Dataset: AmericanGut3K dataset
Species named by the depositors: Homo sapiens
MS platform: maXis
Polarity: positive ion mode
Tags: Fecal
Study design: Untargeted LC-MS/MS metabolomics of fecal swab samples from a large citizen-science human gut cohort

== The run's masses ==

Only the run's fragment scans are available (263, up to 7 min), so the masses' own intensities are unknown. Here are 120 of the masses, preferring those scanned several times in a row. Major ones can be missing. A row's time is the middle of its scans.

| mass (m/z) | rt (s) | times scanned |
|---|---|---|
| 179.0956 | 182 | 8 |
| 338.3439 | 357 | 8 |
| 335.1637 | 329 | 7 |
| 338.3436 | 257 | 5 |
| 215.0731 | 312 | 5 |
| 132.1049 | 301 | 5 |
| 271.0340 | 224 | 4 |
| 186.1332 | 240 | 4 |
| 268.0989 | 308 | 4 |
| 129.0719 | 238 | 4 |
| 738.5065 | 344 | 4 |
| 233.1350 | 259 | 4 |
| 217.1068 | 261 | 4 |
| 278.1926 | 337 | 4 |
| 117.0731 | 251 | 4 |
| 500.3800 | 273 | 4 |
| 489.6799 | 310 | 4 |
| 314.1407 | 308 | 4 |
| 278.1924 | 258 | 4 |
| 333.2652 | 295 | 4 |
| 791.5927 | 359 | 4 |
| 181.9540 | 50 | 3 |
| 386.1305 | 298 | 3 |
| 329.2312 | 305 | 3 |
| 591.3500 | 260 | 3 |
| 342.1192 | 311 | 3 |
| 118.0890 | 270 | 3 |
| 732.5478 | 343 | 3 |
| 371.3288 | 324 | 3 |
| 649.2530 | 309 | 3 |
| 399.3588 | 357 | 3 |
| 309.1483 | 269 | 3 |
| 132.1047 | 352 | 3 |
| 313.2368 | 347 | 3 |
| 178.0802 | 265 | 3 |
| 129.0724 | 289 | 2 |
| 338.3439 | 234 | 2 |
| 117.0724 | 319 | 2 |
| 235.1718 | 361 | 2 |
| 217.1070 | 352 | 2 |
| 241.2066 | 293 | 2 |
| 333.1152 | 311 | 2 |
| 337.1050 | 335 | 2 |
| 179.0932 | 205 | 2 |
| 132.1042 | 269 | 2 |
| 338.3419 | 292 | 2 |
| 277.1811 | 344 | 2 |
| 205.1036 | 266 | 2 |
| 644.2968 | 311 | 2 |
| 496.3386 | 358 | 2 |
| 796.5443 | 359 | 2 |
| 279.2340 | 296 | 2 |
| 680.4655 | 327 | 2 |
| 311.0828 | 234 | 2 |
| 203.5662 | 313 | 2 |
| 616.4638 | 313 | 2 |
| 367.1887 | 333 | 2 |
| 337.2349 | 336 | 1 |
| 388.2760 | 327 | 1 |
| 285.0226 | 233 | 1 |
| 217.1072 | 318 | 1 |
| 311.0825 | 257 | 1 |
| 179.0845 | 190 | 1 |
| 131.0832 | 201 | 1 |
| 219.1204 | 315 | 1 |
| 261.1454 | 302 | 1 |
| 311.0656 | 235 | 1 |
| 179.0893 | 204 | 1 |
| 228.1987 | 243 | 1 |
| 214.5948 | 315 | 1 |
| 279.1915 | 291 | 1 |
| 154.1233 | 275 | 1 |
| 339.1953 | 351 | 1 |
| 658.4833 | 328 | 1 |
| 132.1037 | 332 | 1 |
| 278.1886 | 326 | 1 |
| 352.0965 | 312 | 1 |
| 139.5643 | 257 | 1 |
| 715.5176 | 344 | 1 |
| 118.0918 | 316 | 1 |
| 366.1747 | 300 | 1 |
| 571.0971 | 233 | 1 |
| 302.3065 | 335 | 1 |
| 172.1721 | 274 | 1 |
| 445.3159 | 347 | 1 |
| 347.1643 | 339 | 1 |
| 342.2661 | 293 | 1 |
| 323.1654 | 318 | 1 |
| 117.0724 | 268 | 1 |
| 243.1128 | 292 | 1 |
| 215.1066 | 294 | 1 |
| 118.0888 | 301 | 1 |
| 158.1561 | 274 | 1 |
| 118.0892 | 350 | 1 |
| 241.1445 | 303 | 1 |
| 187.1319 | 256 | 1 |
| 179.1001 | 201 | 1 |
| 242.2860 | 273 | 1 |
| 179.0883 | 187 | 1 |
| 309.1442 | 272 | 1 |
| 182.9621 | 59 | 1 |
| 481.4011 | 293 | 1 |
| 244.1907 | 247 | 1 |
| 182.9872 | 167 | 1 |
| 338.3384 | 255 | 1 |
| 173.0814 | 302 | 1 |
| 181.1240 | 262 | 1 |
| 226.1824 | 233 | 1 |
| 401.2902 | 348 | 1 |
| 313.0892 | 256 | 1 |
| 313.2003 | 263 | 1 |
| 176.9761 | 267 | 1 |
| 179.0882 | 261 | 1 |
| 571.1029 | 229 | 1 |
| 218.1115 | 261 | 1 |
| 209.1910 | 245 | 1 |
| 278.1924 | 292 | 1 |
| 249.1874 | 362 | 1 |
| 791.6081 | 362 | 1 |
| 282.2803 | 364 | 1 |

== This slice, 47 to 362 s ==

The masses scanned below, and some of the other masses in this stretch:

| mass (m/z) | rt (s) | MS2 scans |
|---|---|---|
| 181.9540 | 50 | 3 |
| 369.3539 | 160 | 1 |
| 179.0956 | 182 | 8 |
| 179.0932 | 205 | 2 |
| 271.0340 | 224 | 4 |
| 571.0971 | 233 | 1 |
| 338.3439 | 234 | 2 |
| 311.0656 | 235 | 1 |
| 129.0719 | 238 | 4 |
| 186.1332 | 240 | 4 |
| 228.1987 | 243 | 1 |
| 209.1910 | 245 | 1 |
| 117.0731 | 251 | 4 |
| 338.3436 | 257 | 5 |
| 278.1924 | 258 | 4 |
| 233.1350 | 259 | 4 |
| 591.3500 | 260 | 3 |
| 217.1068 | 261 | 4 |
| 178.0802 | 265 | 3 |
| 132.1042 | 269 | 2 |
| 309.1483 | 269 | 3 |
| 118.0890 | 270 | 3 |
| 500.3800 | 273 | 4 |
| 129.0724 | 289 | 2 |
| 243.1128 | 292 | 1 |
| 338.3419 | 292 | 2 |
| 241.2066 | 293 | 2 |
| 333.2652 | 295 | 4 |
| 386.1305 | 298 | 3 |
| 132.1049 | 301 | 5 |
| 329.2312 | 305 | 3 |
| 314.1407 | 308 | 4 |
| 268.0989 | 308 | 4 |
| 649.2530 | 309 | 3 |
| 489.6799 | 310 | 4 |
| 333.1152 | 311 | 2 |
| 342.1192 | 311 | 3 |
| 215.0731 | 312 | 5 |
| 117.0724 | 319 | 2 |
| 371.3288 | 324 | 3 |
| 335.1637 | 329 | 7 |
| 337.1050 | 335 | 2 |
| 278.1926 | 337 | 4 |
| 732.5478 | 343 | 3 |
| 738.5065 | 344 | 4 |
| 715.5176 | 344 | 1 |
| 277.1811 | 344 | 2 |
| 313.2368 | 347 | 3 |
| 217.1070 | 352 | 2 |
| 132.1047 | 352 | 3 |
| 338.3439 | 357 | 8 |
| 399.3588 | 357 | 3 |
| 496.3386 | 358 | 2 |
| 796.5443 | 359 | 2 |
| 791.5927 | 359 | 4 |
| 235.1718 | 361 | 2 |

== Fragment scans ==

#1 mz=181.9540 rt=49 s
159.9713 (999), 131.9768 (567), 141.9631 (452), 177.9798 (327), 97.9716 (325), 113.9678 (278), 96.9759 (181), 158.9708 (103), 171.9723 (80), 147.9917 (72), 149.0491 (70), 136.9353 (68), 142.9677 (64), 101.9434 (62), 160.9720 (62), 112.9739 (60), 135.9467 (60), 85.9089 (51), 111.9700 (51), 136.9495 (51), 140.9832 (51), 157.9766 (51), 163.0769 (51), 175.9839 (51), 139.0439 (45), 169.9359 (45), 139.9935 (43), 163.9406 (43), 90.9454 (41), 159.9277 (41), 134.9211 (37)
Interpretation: Likely inorganic or metal-containing ion.

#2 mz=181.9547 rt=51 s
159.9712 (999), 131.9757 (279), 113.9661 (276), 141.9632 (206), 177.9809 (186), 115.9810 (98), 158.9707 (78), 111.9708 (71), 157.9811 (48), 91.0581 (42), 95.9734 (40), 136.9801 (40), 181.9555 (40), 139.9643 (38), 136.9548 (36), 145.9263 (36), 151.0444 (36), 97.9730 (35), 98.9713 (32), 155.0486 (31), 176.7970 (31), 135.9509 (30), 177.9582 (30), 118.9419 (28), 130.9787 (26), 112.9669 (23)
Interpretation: Likely inorganic or metal-containing ion.

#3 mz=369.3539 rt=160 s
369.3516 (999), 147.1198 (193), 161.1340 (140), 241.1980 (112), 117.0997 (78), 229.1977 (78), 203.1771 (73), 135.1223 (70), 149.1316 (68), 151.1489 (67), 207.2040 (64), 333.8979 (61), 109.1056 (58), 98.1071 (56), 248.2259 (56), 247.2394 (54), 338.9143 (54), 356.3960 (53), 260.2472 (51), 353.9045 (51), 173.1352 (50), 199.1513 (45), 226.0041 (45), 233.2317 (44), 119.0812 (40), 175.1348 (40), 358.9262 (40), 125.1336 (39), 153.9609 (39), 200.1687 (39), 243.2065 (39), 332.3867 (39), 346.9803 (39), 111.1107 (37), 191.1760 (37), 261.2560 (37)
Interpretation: Low-mass fragments fit 149.1316 C11H17+, 119.0812 C4H11N2O2+. Formula: undetermined. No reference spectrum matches.

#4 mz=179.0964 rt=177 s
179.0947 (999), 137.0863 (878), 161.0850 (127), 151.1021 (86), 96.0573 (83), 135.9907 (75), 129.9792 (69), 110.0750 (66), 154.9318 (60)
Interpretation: Precursor loses H2O to 161.0850, C2H2O to 137.0863. Formula: undetermined. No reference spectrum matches.

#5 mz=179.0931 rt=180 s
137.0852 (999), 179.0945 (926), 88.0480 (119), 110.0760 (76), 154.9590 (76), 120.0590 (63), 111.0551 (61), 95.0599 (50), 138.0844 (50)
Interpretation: Low-mass fragments fit 111.0551 C5H7N2O+, 95.0599 C5H7N2+. Formula: undetermined. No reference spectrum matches.

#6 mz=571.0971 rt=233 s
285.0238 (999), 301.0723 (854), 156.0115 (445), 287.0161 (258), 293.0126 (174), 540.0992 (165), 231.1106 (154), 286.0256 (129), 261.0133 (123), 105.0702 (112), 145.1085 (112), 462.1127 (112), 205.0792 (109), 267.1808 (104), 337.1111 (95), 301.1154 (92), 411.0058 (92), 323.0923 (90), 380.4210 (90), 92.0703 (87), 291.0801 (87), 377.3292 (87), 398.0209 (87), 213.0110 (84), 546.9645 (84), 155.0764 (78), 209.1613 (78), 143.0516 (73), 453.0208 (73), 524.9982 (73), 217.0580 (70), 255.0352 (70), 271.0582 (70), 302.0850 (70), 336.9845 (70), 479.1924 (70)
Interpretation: Low-mass fragments fit 105.0702 C8H9+, 92.0703 C3H10NO2+. Formula: undetermined. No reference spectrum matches.

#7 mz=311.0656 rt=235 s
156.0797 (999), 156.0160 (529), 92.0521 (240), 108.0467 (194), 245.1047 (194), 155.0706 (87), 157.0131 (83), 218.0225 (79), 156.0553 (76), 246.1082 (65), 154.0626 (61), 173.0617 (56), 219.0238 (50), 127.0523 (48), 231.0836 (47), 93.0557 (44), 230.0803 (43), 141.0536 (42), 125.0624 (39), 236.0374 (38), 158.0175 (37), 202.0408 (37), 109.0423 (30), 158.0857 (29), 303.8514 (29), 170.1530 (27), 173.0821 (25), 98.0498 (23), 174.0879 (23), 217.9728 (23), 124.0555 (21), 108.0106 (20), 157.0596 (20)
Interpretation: Low-mass fragments fit 155.0706 C8H11O3+. Formula: undetermined. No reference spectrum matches.

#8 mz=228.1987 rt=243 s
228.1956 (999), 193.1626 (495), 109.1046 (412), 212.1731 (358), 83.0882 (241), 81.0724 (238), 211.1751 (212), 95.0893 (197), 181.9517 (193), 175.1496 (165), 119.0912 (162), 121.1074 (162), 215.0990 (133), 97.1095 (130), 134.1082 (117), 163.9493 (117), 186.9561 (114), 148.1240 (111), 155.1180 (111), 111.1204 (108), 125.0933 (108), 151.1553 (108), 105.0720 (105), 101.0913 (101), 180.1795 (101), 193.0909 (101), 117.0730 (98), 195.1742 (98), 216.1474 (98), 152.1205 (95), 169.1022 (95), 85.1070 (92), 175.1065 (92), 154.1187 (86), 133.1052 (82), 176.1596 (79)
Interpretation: Formula: undetermined. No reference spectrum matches.

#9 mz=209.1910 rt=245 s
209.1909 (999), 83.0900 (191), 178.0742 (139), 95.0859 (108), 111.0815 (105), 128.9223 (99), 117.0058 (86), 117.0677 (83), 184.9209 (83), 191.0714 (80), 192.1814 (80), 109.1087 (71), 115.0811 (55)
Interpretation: Tentative composition C14H25O+. This spectrum alone may not be enough to confirm it.

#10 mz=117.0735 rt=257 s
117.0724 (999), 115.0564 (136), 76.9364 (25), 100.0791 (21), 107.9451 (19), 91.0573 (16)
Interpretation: Likely formula C6H12S ([M+H]+, ion C6H13S+).

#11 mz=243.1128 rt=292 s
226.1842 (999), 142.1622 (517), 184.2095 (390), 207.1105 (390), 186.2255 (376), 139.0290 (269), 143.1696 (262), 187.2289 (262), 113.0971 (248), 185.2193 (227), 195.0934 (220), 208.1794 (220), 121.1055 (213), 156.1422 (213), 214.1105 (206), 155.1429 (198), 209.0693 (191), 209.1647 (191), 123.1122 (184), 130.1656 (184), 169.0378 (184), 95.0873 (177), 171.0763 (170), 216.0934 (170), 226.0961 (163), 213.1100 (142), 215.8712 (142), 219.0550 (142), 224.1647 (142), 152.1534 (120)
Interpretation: Tentative composition C14H15N2O2+.

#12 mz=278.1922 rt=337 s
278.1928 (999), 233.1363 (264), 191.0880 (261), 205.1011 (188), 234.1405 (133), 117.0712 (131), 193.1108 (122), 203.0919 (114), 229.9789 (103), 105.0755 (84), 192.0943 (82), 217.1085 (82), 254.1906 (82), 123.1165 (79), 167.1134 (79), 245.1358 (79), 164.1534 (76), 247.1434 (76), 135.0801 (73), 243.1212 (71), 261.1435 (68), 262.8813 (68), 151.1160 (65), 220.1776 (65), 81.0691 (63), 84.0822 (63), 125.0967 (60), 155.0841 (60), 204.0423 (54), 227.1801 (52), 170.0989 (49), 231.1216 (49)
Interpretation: Low-mass fragments fit 123.1165 C9H15+, 81.0691 C6H9+. Formula: undetermined. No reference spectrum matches.

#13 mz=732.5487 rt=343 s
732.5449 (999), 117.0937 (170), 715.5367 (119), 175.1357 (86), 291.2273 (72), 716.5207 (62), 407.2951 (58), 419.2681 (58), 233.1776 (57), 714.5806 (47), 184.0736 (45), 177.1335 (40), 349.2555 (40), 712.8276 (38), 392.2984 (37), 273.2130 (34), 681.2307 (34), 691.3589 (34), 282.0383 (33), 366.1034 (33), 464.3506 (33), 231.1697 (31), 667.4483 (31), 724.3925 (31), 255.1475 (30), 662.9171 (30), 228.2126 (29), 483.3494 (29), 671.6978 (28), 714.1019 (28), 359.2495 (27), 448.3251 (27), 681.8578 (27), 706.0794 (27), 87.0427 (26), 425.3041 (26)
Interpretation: Tentative composition C36H78NO13+. This ion alone may not settle the call.

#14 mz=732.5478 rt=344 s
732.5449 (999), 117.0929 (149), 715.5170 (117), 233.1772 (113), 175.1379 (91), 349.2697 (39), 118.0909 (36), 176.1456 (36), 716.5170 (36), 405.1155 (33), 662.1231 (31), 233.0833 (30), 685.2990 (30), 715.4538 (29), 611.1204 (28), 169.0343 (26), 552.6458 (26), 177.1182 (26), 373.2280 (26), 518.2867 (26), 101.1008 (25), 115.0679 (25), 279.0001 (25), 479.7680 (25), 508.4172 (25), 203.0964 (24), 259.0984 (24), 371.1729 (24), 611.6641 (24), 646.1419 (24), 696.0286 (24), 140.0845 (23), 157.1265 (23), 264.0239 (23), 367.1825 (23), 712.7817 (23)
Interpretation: Tentative composition C36H78NO13+.

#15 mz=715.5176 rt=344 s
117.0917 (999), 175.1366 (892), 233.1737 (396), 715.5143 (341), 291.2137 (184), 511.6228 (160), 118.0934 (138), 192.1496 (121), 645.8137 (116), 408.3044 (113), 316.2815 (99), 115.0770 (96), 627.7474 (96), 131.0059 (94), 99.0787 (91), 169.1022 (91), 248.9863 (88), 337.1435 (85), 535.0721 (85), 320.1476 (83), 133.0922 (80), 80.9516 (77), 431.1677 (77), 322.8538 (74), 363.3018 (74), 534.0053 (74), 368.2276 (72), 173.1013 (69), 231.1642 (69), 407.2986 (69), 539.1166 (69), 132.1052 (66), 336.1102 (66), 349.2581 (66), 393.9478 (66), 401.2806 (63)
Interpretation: Likely PPG (12), CC(O)COC(C)COC(C)COC(C)COC(C)COC(C)COC(C)COC(C)COC(C)COC(C)COC(C)COC(C)CO (C36H74O13, [M+H]+).

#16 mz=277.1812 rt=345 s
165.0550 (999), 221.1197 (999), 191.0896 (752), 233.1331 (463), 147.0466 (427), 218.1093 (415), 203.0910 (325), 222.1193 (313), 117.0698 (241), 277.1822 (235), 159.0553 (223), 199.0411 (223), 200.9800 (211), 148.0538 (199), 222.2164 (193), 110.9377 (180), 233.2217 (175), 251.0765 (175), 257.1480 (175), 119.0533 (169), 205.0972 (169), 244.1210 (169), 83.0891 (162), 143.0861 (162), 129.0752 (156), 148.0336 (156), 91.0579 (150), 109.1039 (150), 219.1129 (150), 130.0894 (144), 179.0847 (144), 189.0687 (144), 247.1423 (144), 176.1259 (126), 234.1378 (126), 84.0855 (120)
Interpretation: Tentative composition C17H25O3+. This spectrum alone may not be enough to confirm it. Some main peaks are unassigned, so the spectrum may be mixed.

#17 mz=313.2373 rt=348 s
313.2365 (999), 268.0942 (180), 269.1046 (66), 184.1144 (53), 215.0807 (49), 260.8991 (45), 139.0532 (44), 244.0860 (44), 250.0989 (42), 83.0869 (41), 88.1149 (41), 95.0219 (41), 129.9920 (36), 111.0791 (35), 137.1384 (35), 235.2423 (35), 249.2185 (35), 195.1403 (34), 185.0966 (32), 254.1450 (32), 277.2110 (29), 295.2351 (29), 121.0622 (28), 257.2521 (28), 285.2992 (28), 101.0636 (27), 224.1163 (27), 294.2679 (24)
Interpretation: Tentative composition C18H33O4+.

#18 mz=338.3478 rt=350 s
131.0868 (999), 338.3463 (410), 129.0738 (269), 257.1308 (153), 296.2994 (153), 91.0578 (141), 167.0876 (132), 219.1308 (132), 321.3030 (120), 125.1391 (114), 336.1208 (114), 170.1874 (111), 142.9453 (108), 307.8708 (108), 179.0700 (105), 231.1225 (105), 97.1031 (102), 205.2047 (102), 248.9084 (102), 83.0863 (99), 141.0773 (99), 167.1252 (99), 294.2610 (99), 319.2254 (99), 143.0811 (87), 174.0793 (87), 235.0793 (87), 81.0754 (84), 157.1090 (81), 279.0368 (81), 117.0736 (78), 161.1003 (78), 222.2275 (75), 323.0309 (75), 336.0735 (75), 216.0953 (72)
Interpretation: Precursor loses C3H6 to 296.2994. Low-mass fragments fit 83.0863 C6H11+. Formula: undetermined. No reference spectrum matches.

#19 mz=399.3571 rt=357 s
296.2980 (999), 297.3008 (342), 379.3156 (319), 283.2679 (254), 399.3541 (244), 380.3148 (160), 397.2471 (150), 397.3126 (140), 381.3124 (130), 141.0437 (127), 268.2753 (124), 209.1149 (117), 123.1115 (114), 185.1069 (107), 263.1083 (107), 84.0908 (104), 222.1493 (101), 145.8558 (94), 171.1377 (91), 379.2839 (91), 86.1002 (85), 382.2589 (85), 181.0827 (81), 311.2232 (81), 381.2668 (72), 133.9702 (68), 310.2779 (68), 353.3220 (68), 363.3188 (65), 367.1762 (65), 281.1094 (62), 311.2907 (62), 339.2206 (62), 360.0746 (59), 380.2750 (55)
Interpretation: Tentative composition C23H47N2O3+. Some main peaks are unassigned, so the spectrum may be mixed.

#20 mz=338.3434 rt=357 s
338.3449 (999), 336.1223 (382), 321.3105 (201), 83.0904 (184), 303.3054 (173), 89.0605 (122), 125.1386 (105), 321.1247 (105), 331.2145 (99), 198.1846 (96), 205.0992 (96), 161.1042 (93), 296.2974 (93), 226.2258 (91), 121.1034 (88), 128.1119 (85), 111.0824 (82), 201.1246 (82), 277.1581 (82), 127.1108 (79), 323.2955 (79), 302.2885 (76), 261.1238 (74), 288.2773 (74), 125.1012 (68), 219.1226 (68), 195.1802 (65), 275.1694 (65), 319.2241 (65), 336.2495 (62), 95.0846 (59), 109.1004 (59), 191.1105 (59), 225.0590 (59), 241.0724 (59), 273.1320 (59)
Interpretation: Precursor loses H2O + NH3 to 303.3054, C3H6 to 296.2974. Low-mass fragments fit 109.1004 C8H13+, 95.0846 C7H11+, 89.0605 C4H9O2+. Possible markers: 89.0605 (polyethylene glycol unit). Formula: undetermined. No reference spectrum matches.

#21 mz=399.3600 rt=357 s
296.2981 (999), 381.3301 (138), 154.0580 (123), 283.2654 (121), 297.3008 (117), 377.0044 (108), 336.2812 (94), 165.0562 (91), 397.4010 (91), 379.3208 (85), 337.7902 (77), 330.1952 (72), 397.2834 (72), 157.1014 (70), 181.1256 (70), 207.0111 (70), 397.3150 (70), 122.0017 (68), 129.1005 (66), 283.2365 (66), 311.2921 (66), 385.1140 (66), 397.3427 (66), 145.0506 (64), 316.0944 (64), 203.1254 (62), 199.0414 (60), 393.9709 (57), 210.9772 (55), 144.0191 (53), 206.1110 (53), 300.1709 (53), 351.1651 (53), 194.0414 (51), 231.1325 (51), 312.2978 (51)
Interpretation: Tentative composition C23H47N2O3+. This scan alone may not settle the call. Some main peaks are unassigned, so the spectrum may be mixed.

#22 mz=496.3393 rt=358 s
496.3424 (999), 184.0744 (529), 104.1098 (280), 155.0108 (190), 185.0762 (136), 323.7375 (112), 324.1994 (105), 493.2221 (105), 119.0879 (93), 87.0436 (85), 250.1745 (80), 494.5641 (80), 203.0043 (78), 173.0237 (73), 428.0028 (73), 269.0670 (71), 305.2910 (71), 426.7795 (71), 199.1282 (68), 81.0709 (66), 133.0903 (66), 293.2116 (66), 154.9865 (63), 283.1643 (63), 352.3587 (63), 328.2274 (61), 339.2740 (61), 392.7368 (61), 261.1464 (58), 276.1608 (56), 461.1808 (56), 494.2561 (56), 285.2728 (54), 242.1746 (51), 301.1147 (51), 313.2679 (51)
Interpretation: Tentative composition C24H51NO7P+.

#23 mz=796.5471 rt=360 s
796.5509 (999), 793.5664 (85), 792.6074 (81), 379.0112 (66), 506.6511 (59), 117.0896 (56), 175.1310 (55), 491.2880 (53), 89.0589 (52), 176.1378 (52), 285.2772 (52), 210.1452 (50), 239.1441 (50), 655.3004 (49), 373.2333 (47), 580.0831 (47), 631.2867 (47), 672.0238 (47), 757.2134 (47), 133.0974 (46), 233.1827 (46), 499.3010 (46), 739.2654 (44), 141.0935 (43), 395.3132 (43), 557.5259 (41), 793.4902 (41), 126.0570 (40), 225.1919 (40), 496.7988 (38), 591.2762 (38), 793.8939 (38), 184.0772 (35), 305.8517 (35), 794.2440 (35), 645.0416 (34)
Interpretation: Tentative composition C42H80NNaO9P+. This spectrum alone may not be enough to confirm it.

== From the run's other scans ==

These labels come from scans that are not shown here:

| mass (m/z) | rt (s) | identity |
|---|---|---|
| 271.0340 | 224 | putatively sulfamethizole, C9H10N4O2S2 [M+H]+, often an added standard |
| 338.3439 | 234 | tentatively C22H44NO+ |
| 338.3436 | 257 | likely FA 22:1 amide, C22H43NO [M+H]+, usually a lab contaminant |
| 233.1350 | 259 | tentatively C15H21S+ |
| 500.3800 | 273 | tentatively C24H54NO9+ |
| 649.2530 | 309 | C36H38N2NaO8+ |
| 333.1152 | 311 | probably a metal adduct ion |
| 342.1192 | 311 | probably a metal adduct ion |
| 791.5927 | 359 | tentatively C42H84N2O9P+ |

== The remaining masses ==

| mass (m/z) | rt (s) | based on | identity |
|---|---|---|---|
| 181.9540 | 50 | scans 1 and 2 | probably an inorganic or metal-containing ion |
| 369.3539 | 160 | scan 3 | unlabelled |
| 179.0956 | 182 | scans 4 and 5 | unlabelled |
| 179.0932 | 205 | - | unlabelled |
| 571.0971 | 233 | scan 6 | unlabelled |
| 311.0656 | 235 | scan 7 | unlabelled |
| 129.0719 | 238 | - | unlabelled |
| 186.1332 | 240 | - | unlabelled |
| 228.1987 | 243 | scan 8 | unlabelled |
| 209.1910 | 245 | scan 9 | tentatively C14H25O+ |
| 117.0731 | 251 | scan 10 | probably C6H12S [M+H]+ |
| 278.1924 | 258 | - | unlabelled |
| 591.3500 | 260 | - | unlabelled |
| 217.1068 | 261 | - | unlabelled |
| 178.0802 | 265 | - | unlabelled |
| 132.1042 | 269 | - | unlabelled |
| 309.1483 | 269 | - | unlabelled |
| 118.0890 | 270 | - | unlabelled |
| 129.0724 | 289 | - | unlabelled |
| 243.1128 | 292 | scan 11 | tentatively C14H15N2O2+ |
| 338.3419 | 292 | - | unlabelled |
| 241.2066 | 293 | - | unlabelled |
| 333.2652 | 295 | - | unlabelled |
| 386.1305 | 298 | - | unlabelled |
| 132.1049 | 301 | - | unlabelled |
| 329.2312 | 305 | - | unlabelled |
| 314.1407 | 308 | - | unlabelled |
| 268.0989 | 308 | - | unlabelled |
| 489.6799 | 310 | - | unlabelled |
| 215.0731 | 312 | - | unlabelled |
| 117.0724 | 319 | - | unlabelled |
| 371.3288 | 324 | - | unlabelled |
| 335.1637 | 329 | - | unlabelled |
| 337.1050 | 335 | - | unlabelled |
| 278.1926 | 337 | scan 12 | unlabelled |
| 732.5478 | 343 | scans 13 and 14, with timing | probably [M+NH4]+ of the molecule that gives 715.5176 (likely PPG (12)), usually a lab contaminant |
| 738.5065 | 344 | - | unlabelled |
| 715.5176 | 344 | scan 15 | likely PPG (12), C36H74O13 [M+H]+, usually a lab contaminant |
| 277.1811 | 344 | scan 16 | tentatively C17H25O3+ (the spectrum may be mixed) |
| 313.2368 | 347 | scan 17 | tentatively C18H33O4+ |
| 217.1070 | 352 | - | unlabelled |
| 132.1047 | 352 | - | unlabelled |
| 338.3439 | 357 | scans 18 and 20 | unlabelled |
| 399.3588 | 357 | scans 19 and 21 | tentatively C23H47N2O3+ (the spectrum may be mixed) |
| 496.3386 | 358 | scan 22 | tentatively C24H51NO7P+ |
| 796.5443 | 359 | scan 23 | tentatively C42H80NNaO9P+ |
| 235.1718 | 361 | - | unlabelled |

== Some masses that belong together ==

- At 344 s, 2 masses probably come from one molecule, likely PPG (12) (C36H74O13), usually a lab contaminant: 715.5176 [M+H]+ and 732.5478 [M+NH4]+.